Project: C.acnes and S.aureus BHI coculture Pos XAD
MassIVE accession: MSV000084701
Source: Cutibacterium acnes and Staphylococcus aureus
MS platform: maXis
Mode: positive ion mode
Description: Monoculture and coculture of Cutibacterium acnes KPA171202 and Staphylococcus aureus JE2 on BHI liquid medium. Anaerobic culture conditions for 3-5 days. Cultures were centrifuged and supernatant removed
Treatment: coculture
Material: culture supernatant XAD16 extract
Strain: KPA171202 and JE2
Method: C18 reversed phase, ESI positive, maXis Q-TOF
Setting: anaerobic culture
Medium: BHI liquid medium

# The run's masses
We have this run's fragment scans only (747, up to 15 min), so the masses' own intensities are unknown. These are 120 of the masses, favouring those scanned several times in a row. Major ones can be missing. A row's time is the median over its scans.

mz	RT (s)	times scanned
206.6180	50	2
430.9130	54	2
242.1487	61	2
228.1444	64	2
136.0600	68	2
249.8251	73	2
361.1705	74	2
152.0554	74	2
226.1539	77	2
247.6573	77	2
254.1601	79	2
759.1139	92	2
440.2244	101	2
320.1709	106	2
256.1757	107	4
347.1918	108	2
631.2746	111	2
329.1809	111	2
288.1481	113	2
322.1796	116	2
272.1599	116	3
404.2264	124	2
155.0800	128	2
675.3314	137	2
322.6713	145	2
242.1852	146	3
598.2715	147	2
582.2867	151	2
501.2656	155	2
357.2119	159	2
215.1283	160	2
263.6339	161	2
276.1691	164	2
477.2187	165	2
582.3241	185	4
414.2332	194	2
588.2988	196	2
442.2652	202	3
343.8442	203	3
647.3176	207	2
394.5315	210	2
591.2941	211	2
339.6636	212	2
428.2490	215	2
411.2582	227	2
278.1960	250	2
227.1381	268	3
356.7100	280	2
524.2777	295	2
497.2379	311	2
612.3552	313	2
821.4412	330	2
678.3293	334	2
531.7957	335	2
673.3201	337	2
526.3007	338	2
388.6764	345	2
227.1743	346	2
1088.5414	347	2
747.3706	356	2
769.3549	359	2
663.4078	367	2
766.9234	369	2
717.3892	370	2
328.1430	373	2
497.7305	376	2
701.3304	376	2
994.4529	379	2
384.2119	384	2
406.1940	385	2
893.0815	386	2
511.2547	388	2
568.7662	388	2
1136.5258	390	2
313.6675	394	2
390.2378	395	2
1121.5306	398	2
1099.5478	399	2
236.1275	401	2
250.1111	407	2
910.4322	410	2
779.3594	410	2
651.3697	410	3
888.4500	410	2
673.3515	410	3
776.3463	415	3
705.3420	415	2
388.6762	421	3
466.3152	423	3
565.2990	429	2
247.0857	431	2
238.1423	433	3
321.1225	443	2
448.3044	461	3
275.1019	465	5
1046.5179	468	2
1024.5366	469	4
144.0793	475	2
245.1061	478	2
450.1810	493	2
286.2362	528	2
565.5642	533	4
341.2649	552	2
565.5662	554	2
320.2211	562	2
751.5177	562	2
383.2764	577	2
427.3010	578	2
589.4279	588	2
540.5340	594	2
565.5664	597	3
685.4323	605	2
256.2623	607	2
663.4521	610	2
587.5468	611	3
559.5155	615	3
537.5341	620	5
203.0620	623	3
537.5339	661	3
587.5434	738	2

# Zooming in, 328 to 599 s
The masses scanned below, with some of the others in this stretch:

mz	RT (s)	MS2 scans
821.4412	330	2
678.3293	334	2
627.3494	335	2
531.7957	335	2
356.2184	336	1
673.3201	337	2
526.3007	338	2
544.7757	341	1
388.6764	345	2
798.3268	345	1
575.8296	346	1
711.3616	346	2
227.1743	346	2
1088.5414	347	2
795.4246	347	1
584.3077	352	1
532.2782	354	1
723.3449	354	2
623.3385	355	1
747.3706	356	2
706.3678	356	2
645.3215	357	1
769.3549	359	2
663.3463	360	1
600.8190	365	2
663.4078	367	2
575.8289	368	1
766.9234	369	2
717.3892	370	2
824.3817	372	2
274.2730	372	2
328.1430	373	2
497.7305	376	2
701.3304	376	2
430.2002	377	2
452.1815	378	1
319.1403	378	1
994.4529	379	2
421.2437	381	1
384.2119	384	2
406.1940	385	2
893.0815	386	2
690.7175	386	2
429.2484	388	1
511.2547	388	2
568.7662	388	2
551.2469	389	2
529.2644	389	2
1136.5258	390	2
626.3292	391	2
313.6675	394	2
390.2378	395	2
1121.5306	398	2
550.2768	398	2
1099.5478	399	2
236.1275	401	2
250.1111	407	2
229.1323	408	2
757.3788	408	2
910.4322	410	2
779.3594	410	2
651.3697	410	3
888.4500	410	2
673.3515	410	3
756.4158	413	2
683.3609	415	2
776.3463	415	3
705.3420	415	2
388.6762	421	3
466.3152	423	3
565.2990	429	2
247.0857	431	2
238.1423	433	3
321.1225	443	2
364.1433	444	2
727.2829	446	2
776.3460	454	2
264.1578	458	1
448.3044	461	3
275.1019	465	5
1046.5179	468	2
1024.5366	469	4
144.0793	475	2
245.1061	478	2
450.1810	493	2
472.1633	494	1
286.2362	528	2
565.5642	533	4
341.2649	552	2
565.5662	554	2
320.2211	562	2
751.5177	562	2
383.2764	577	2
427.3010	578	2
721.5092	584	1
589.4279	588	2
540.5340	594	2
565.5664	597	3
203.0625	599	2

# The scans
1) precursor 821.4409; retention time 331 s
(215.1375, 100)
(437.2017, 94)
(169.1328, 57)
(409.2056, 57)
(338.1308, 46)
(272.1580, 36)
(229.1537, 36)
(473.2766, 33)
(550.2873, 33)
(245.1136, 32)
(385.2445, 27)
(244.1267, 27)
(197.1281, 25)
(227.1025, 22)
Likely formula C38H60N8O12 ([M+H]+, ion C38H61N8O12+). This scan alone may not settle the call. (p = 0.87).
Assigned peaks:
244.1267 C8H16N6O3+•
229.1537 C11H21N2O3+
215.1375 C10H19N2O3+
197.1281 C10H17N2O2+
169.1328 C9H17N2O+
Structure candidates for C38H60N8O12 [M+H]+, most likely first:
16% CC(C)CC(NC(=O)C(NC(=O)C1CCCN1C(=O)C(CCC(=O)O)NC(=O)C1CCC(=O)N1)C(C)C)C(=O)NCC(=O)N1CCCC1C(=O)NC(C(=O)O)C(C)C (in silico)
84% none of these

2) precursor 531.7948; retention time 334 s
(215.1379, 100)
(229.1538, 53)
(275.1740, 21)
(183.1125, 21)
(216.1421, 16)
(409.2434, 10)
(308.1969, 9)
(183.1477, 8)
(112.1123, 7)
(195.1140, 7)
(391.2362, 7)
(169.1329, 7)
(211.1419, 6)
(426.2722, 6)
By mass alone: 112.1123 C7H14N+.

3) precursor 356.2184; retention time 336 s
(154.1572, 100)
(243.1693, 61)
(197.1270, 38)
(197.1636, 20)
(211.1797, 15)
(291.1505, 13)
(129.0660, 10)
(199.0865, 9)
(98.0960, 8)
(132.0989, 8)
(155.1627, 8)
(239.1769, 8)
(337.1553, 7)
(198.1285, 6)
Likely formula C17H29N3O5 ([M+H]+, ion C17H30N3O5+). This scan alone may not settle the call. (p = 0.83).
Assigned peaks:
243.1693 C12H23N2O3+
211.1797 C12H23N2O+
197.1636 C11H21N2O+
197.1270 C10H17N2O2+
129.0660 C5H9N2O2+
98.0960 C6H12N+

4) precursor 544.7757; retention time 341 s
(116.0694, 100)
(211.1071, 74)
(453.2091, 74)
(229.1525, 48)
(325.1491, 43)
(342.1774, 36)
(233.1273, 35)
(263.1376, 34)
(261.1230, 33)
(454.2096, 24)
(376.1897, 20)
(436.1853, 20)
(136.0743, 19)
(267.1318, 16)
By mass alone: 116.0694 C5H10NO2+.

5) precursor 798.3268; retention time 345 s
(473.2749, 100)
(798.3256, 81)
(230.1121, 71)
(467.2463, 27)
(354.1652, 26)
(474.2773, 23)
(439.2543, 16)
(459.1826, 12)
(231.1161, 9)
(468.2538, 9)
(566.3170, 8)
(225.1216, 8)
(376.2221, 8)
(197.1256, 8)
Likely formula C35H49N7O13 ([M+Na]+, ion C35H49N7NaO13+). Another ion of the same compound would help confirm this. (p = 0.85).
Assigned peaks:
798.3256 precursor
197.1256 C8H18N2NaO2+

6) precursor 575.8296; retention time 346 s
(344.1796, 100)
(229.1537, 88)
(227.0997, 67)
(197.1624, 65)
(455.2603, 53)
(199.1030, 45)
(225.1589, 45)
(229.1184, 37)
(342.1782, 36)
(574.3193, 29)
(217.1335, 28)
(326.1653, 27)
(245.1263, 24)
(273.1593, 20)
Unassigned.

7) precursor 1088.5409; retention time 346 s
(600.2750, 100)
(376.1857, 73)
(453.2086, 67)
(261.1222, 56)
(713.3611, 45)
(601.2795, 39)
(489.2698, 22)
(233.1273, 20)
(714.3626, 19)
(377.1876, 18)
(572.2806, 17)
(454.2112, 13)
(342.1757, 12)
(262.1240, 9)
Ion formula probably C53H74N11O14+. (p = 0.52).
Assigned peaks:
261.1222 C14H17N2O3+
233.1273 C13H17N2O2+

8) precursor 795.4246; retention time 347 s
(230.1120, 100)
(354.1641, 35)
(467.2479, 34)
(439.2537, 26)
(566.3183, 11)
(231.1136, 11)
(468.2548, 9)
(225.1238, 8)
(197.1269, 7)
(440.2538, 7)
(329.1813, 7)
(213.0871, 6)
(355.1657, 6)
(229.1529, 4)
Likely formula C36H58N8O12 ([M+H]+, ion C36H59N8O12+). (p = 0.79).
Assigned peaks:
440.2538 C25H34N3O4+
230.1120 C9H16N3O4+
225.1238 C11H17N2O3+
197.1269 C10H17N2O2+
Structure candidates for C36H58N8O12 [M+H]+, most likely first:
8% CCC(C)C(NC(=O)C(CCC(=O)O)NC(=O)C(CC(C)C)NC(=O)C1CCC(=O)N1)C(=O)NC(C(=O)N1CCCC1C(=O)NC(CC(N)=O)C(=O)O)C(C)C (in silico)
3% CCC(C)C(NC(=O)C1CCC(=O)N1)C(=O)NC(CCC(=O)O)C(=O)NC(C(=O)NC(C(=O)N1CCCC1C(=O)NC(CC(N)=O)C(=O)O)C(C)C)C(C)CC (in silico)
89% none of these

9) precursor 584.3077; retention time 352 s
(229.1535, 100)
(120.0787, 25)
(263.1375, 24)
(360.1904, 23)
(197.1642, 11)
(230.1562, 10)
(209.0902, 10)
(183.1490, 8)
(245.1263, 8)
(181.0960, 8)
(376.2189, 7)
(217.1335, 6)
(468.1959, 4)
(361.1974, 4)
Ion formula probably C30H42N5O7+. (p = 0.64).
Assigned peaks:
376.2189 C15H30N5O6+
361.1974 C16H29N2O7+
360.1904 C19H26N3O4+
263.1375 C14H19N2O3+
229.1535 C11H21N2O3+
217.1335 C13H17N2O+
197.1642 C11H21N2O+
183.1490 C10H19N2O+
181.0960 C9H13N2O2+

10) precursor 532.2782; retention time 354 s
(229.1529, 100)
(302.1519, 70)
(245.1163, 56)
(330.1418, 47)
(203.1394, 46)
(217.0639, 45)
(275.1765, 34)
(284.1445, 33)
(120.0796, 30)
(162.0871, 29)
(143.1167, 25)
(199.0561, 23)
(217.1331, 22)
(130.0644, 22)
By mass alone: 130.0644 C9H8N+, 120.0796 C8H10N+.

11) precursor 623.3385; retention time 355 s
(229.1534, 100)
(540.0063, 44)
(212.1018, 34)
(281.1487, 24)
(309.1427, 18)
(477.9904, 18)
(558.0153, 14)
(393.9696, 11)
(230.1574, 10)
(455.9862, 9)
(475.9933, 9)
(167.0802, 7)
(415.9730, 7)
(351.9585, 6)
Ion formula probably C29H47N6O9+. (p = 0.65).
Assigned peaks:
309.1427 C15H21N2O5+
229.1534 C11H21N2O3+
212.1018 C9H14N3O3+
167.0802 C8H11N2O2+

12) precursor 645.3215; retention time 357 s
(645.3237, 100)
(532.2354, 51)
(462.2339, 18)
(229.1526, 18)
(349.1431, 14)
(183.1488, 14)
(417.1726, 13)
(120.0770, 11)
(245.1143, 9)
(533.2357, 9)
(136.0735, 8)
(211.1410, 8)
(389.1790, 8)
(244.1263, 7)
Likely formula C29H46N6O9 ([M+Na]+, ion C29H46N6NaO9+). This scan alone may not settle the call. (p = 0.79).
Assigned peaks:
645.3237 precursor
244.1263 C8H19N3NaO4+
211.1410 C9H20N2NaO2+
183.1488 C10H19N2O+
136.0735 C6H11NNaO+

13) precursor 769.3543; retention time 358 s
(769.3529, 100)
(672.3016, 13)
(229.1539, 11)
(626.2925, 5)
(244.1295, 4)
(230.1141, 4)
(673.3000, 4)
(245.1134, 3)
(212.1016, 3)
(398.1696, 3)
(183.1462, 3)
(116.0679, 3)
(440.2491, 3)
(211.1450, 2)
Likely formula C39H50N6O9 ([M+Na]+, ion C39H50N6NaO9+). Another ion of the same compound would help confirm this. (p = 0.79).
Assigned peaks:
769.3529 precursor
229.1539 C11H21N2O3+
212.1016 C9H14N3O3+
183.1462 C8H20N2NaO+

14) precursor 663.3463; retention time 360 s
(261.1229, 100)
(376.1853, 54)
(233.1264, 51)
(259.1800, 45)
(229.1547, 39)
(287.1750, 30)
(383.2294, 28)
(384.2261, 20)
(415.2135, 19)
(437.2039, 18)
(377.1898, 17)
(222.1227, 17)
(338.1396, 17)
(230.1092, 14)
Unknown.

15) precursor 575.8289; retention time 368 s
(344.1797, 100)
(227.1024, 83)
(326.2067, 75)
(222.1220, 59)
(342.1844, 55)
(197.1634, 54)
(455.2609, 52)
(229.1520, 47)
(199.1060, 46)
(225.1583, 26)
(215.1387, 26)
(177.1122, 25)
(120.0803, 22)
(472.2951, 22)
By mass alone: 120.0803 C8H10N+.

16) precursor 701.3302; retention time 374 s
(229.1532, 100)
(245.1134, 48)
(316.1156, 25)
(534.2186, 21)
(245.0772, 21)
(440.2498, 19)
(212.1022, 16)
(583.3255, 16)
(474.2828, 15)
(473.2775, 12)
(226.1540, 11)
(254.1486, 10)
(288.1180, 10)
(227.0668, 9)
Ranked ion formulas (unconfirmed): C40H47F2N4O3S+ 0.41.

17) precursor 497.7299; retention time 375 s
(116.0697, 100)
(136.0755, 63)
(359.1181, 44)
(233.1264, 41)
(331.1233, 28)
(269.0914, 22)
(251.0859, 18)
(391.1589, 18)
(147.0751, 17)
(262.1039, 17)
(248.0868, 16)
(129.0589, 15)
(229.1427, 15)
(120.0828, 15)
By mass alone: 147.0751 C5H11N2O3+, 136.0755 C8H10NO+, 116.0697 C5H10NO2+.

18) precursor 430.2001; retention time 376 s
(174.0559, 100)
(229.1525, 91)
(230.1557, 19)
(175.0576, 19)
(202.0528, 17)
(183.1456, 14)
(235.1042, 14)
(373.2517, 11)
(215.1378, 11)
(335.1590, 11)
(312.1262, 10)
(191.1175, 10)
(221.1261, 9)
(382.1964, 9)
Ion formula probably C19H32N3O6S+. This scan alone may not settle the call.

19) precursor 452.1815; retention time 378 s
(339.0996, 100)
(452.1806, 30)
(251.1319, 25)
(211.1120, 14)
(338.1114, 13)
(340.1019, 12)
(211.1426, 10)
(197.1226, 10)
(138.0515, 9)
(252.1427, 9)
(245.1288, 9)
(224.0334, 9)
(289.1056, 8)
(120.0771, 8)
Likely formula C19H31N3O6S ([M+Na]+, ion C19H31N3NaO6S+). (p = 0.89). Class: Carboxylic acids and derivatives. This scan alone may not settle the call.
Assigned peaks:
452.1806 precursor
252.1427 C10H22NO6+
251.1319 C11H23O4S+
211.1426 C11H19N2O2+

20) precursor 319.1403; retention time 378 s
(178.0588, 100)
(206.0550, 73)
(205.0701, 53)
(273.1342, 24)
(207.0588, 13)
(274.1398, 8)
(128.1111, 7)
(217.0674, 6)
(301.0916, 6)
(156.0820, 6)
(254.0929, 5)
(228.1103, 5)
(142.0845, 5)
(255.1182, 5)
Likely formula C15H18N4O4 ([M+H]+, ion C15H19N4O4+). (p = 0.96). Class: Carboxylic acids and derivatives.
Assigned peaks:
273.1342 C14H17N4O2+
254.0929 C14H12N3O2+
206.0550 C9H8N3O3+
205.0701 C9H9N4O2+

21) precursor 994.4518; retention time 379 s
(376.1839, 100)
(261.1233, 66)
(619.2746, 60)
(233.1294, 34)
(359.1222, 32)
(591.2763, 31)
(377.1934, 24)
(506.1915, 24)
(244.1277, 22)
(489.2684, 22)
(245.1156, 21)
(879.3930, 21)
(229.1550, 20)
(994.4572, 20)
Ion formula probably C47H64N9O15+. (p = 0.61).
Assigned peaks:
994.4572 precursor
261.1233 C14H17N2O3+
245.1156 C15H17O3+
244.1277 C10H18N3O4+
229.1550 C11H21N2O3+

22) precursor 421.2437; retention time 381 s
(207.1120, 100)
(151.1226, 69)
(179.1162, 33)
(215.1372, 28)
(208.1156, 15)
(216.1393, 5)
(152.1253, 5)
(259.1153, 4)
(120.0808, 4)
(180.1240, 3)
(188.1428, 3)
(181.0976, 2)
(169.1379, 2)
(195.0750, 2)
Likely formula C21H32N4O5 ([M+H]+, ion C21H33N4O5+). (p = 0.82).
Assigned peaks:
215.1372 C10H19N2O3+
207.1120 C11H15N2O2+
179.1162 C10H15N2O+
151.1226 C9H15N2+

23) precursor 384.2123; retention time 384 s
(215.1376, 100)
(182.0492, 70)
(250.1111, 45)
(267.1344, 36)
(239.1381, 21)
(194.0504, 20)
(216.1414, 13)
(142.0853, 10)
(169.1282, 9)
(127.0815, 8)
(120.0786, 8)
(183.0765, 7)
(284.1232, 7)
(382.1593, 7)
Ion formula probably C18H30N3O6+. This scan alone may not settle the call. (p = 0.81).
Assigned peaks:
284.1232 C12H18N3O5+
267.1344 C13H19N2O4+
239.1381 C12H19N2O3+
215.1376 C10H19N2O3+
183.0765 C8H11N2O3+
142.0853 C7H12NO2+

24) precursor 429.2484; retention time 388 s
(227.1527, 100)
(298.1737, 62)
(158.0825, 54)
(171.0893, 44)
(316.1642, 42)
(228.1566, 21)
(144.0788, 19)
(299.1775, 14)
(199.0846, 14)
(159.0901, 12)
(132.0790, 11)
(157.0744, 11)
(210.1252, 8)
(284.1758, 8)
Likely formula C23H32N4O4 ([M+H]+, ion C23H33N4O4+). (p = 0.82).
Assigned peaks:
316.1642 C17H22N3O3+
298.1737 C14H24N3O4+
284.1758 C17H22N3O+
227.1527 C15H19N2+
199.0846 C12H11N2O+
158.0825 C10H10N2+•

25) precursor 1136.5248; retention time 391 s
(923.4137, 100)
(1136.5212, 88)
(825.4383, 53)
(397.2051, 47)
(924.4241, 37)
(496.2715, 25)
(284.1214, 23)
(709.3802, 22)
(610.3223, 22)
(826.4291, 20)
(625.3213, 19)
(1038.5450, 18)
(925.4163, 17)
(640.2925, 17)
Precursor loses H3PO4 to 1038.5450.

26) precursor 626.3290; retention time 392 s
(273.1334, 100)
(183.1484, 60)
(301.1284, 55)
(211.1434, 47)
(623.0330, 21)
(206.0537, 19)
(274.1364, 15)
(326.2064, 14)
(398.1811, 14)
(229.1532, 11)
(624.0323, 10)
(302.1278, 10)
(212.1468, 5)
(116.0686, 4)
Likely formula C31H43N7O7 ([M+H]+, ion C31H44N7O7+). (p = 0.85).
Assigned peaks:
398.1811 C20H24N5O4+
302.1278 C19H16N3O+
229.1532 C11H21N2O3+
211.1434 C11H19N2O2+
183.1484 C10H19N2O+

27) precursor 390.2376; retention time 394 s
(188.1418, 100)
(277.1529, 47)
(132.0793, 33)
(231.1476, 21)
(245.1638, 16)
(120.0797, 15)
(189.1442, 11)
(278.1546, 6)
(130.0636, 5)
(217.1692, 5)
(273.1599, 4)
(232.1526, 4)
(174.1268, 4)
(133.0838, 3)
Ion formula probably C21H32N3O4+. (p = 0.78).
Assigned peaks:
277.1529 C15H21N2O3+
273.1599 C16H21N2O2+
245.1638 C15H21N2O+
231.1476 C14H19N2O+
217.1692 C14H21N2+
188.1418 C13H18N+
120.0797 C8H10N+

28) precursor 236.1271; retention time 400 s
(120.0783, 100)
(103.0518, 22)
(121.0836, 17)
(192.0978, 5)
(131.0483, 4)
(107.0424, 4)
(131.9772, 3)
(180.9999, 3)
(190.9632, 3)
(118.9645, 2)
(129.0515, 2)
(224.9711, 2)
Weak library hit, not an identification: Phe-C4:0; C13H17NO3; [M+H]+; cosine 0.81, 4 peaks. Ranked ion formulas (unconfirmed): C13H18NO3+ 0.46.

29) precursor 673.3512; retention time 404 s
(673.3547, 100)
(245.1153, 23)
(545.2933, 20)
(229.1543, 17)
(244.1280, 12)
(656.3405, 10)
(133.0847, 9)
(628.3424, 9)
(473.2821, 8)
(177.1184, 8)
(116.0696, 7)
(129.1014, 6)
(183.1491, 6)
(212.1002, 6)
Likely formula C31H50N6O9 ([M+Na]+, ion C31H50N6NaO9+). This scan alone may not settle the call. (p = 0.72).
Assigned peaks:
673.3547 precursor
244.1280 C10H18N3O4+
212.1002 C7H15N3NaO3+
183.1491 C10H19N2O+
129.1014 C6H13N2O+
116.0696 C5H10NO2+

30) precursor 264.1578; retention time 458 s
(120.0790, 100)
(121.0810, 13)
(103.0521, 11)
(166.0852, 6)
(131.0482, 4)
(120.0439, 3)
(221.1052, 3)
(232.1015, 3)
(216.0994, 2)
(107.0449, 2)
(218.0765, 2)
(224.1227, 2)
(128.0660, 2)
The ion is C15H22NO3+. This scan alone may not settle the call.

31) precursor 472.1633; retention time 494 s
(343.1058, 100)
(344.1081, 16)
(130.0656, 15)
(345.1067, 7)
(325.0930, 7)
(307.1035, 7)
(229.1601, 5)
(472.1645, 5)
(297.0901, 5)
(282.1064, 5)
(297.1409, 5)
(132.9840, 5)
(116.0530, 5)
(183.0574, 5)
Ranked ion formulas (unconfirmed): C16H37NNaO7P2S+ 0.68. If right, neutral C16H37NO7P2S, [M+Na]+. Under C16H37NNaO7P2S+: fragment formulas: 343.1058 C12H25O7P2+, 325.0930 C10H24NaO6P2+, 229.1601 C13H25OS+, 130.0656 C9H8N+, 116.0530 C5H10NS+.

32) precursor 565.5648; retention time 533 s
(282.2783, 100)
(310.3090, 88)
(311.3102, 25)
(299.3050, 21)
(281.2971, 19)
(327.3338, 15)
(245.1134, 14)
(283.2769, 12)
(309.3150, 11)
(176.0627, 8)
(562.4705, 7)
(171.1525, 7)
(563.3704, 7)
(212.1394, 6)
Tentatively N-[2-(hexadecanoylamino)ethyl]octadecanamide, CCCCCCCCCCCCCCCCCC(=O)NCCNC(=O)CCCCCCCCCCCCCCC or a related isomer (C36H72N2O2, [M+H]+). This scan alone may not settle the call. (p = 0.69).
Assigned peaks:
327.3338 C20H43N2O+
310.3090 C20H40NO+
309.3150 C21H41O+
299.3050 C18H39N2O+
282.2783 C18H36NO+

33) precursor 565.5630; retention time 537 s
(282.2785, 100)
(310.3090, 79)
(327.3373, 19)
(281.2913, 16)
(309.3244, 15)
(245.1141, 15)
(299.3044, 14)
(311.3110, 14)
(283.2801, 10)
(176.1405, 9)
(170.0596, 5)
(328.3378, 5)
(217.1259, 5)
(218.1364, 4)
[M+H]+ of C36H72N2O2; probably N-[2-(hexadecanoylamino)ethyl]octadecanamide, CCCCCCCCCCCCCCCCCC(=O)NCCNC(=O)CCCCCCCCCCCCCCC or a near isomer. (p = 0.71).
Assigned peaks:
327.3373 C20H43N2O+
310.3090 C20H40NO+
309.3244 C20H41N2+
299.3044 C18H39N2O+
282.2785 C18H36NO+

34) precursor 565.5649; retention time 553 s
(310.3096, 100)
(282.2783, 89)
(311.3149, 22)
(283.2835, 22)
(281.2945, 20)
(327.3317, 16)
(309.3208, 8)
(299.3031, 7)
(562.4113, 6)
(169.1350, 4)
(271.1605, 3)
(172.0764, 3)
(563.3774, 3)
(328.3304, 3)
[M+H]+ of C36H72N2O2; probably N-[2-(hexadecanoylamino)ethyl]octadecanamide, CCCCCCCCCCCCCCCCCC(=O)NCCNC(=O)CCCCCCCCCCCCCCC or a near isomer. This scan alone may not settle the call. (p = 0.74).
Assigned peaks:
310.3096 C20H40NO+
299.3031 C18H39N2O+
282.2783 C18H36NO+
281.2945 C18H37N2+

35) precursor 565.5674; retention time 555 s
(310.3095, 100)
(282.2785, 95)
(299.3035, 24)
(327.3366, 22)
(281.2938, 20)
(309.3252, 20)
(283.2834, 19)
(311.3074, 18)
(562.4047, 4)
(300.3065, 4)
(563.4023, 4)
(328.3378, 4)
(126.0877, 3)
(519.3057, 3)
[M+H]+ of C36H72N2O2; probably N-[2-(hexadecanoylamino)ethyl]octadecanamide, CCCCCCCCCCCCCCCCCC(=O)NCCNC(=O)CCCCCCCCCCCCCCC or a near isomer. (p = 0.73). Class: Fatty Acyls.
Assigned peaks:
327.3366 C20H43N2O+
310.3095 C20H40NO+
309.3252 C20H41N2+
299.3035 C18H39N2O+
282.2785 C18H36NO+
281.2938 C18H37N2+

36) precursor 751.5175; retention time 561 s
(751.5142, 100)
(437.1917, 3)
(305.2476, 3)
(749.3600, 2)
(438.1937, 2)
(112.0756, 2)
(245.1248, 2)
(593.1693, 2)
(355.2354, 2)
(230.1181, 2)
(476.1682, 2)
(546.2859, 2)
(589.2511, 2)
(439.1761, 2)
Ion formula probably C37H76NaO13+. Another ion of the same compound would help confirm this.

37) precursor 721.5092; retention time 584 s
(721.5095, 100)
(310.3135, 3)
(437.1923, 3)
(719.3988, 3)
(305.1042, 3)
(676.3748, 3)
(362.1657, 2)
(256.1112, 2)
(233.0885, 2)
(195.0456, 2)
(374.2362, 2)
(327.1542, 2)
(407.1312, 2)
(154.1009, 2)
Ion formula probably C36H74NaO12+. Another ion of the same compound would help confirm this.

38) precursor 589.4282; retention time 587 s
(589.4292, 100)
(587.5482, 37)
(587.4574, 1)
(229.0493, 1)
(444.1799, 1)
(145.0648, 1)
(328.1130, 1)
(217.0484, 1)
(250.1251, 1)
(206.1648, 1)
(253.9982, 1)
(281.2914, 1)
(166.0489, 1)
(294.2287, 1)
Ion formula probably C30H62NaO9+. Another ion of the same compound would help confirm this.

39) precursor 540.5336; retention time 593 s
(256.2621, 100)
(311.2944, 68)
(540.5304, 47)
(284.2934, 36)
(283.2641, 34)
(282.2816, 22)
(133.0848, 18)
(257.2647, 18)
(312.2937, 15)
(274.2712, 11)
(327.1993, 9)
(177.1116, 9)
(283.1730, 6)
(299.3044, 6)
Ion formula probably C34H70NO3+. This scan alone may not settle the call. (p = 0.86).
Assigned peaks:
540.5304 precursor
311.2944 C20H39O2+
284.2934 C18H38NO+
256.2621 C16H34NO+

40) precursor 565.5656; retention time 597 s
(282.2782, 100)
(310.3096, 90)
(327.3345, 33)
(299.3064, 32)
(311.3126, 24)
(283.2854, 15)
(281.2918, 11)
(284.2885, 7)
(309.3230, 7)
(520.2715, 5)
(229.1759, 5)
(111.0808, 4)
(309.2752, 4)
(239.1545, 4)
[M+H]+ of C36H72N2O2; probably N-[2-(hexadecanoylamino)ethyl]octadecanamide, CCCCCCCCCCCCCCCCCC(=O)NCCNC(=O)CCCCCCCCCCCCCCC or a near isomer. (p = 0.72).
Assigned peaks:
327.3345 C20H43N2O+
310.3096 C20H40NO+
299.3064 C18H39N2O+
282.2782 C18H36NO+
111.0808 C7H11O+

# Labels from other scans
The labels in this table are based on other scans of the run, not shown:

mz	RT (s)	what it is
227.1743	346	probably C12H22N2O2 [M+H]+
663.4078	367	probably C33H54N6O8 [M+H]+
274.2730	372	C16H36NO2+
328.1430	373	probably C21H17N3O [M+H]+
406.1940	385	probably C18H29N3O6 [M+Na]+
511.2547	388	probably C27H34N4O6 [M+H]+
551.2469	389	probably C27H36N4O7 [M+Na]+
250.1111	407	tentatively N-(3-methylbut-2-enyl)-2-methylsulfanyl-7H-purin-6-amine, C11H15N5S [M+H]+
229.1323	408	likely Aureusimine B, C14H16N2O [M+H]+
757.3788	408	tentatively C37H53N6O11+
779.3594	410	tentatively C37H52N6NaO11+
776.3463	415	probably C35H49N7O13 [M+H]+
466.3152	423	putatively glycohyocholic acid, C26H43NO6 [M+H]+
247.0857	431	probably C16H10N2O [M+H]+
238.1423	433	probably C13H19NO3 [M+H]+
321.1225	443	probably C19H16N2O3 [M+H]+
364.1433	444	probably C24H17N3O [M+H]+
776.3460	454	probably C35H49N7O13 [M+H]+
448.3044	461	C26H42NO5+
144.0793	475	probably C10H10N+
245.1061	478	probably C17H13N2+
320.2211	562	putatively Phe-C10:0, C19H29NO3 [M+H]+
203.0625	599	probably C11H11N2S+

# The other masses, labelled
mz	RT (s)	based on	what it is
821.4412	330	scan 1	probably C38H60N8O12 [M+H]+
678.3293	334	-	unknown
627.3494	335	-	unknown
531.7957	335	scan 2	unknown
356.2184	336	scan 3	probably C17H29N3O5 [M+H]+
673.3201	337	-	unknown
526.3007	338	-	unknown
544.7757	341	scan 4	unknown
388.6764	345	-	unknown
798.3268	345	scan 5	probably C35H49N7O13 [M+Na]+
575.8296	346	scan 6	unknown
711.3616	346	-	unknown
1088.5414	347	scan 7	tentatively C53H74N11O14+
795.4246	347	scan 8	probably C36H58N8O12 [M+H]+
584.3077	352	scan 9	tentatively C30H42N5O7+
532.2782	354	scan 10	unknown
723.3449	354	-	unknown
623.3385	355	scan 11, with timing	probably [M+H]+ of the molecule that gives 645.3215 (C29H46N6O9)
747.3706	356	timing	probably [M+H]+ of the molecule that gives 769.3549 (C39H50N6O9)
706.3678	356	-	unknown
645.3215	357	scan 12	probably C29H46N6O9 [M+Na]+
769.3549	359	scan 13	probably C39H50N6O9 [M+Na]+
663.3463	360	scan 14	unknown
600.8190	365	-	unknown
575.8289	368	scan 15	unknown
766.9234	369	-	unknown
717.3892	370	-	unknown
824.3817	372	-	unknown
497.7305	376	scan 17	unknown
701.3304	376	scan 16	unknown
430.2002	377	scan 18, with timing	probably [M+H]+ of the molecule that gives 452.1815 (C19H31N3O6S)
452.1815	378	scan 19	probably C19H31N3O6S [M+Na]+
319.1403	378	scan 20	probably C15H18N4O4 [M+H]+
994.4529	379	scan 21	tentatively C47H64N9O15+
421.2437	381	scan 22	probably C21H32N4O5 [M+H]+
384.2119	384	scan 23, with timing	probably [M+H]+ of the molecule that gives 406.1940 (C18H29N3O6)
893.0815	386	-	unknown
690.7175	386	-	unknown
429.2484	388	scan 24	probably C23H32N4O4 [M+H]+
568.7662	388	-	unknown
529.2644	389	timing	probably [M+H]+ of the molecule that gives 551.2469 (C27H36N4O7)
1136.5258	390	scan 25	unknown
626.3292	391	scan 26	probably C31H43N7O7 [M+H]+
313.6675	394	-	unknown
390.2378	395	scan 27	tentatively C21H32N3O4+
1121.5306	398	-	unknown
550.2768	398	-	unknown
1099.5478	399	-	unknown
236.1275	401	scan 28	unknown
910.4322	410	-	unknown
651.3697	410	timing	probably [M+H]+ of the molecule that gives 673.3515 (C31H50N6O9)
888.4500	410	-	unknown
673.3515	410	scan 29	probably C31H50N6O9 [M+Na]+
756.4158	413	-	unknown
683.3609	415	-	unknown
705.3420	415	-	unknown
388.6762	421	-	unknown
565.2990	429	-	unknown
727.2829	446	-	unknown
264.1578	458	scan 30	probably C15H22NO3+
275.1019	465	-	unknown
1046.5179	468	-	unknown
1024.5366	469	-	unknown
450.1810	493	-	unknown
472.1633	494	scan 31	unknown
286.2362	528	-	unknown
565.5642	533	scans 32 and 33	likely N-[2-(hexadecanoylamino)ethyl]octadecanamide or an isomer, C36H72N2O2 [M+H]+, usually a lab contaminant
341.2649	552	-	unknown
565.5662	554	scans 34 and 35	likely N-[2-(hexadecanoylamino)ethyl]octadecanamide or an isomer, C36H72N2O2 [M+H]+, usually a lab contaminant
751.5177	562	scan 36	tentatively C37H76NaO13+
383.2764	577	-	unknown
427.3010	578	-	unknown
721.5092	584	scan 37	tentatively C36H74NaO12+
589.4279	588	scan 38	tentatively C30H62NaO9+
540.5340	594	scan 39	tentatively C34H70NO3+
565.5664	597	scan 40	likely N-[2-(hexadecanoylamino)ethyl]octadecanamide or an isomer, C36H72N2O2 [M+H]+, usually a lab contaminant

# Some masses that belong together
- At 357 s, 2 masses probably come from one molecule, C29H46N6O9: 645.3215 [M+Na]+ and 623.3385 [M+H]+.
- At 359 s, 2 masses probably come from one molecule, C39H50N6O9: 769.3549 [M+Na]+ and 747.3706 [M+H]+.
- At 378 s, 2 masses probably come from one molecule, C19H31N3O6S: 452.1815 [M+Na]+ and 430.2002 [M+H]+.
- At 385 s, 2 masses probably come from one molecule, C18H29N3O6: 406.1940 [M+Na]+ and 384.2119 [M+H]+.
- At 389 s, 2 masses probably come from one molecule, C27H36N4O7: 551.2469 [M+Na]+ and 529.2644 [M+H]+.
- At 410 s, 2 masses probably come from one molecule, C31H50N6O9: 673.3515 [M+Na]+ and 651.3697 [M+H]+.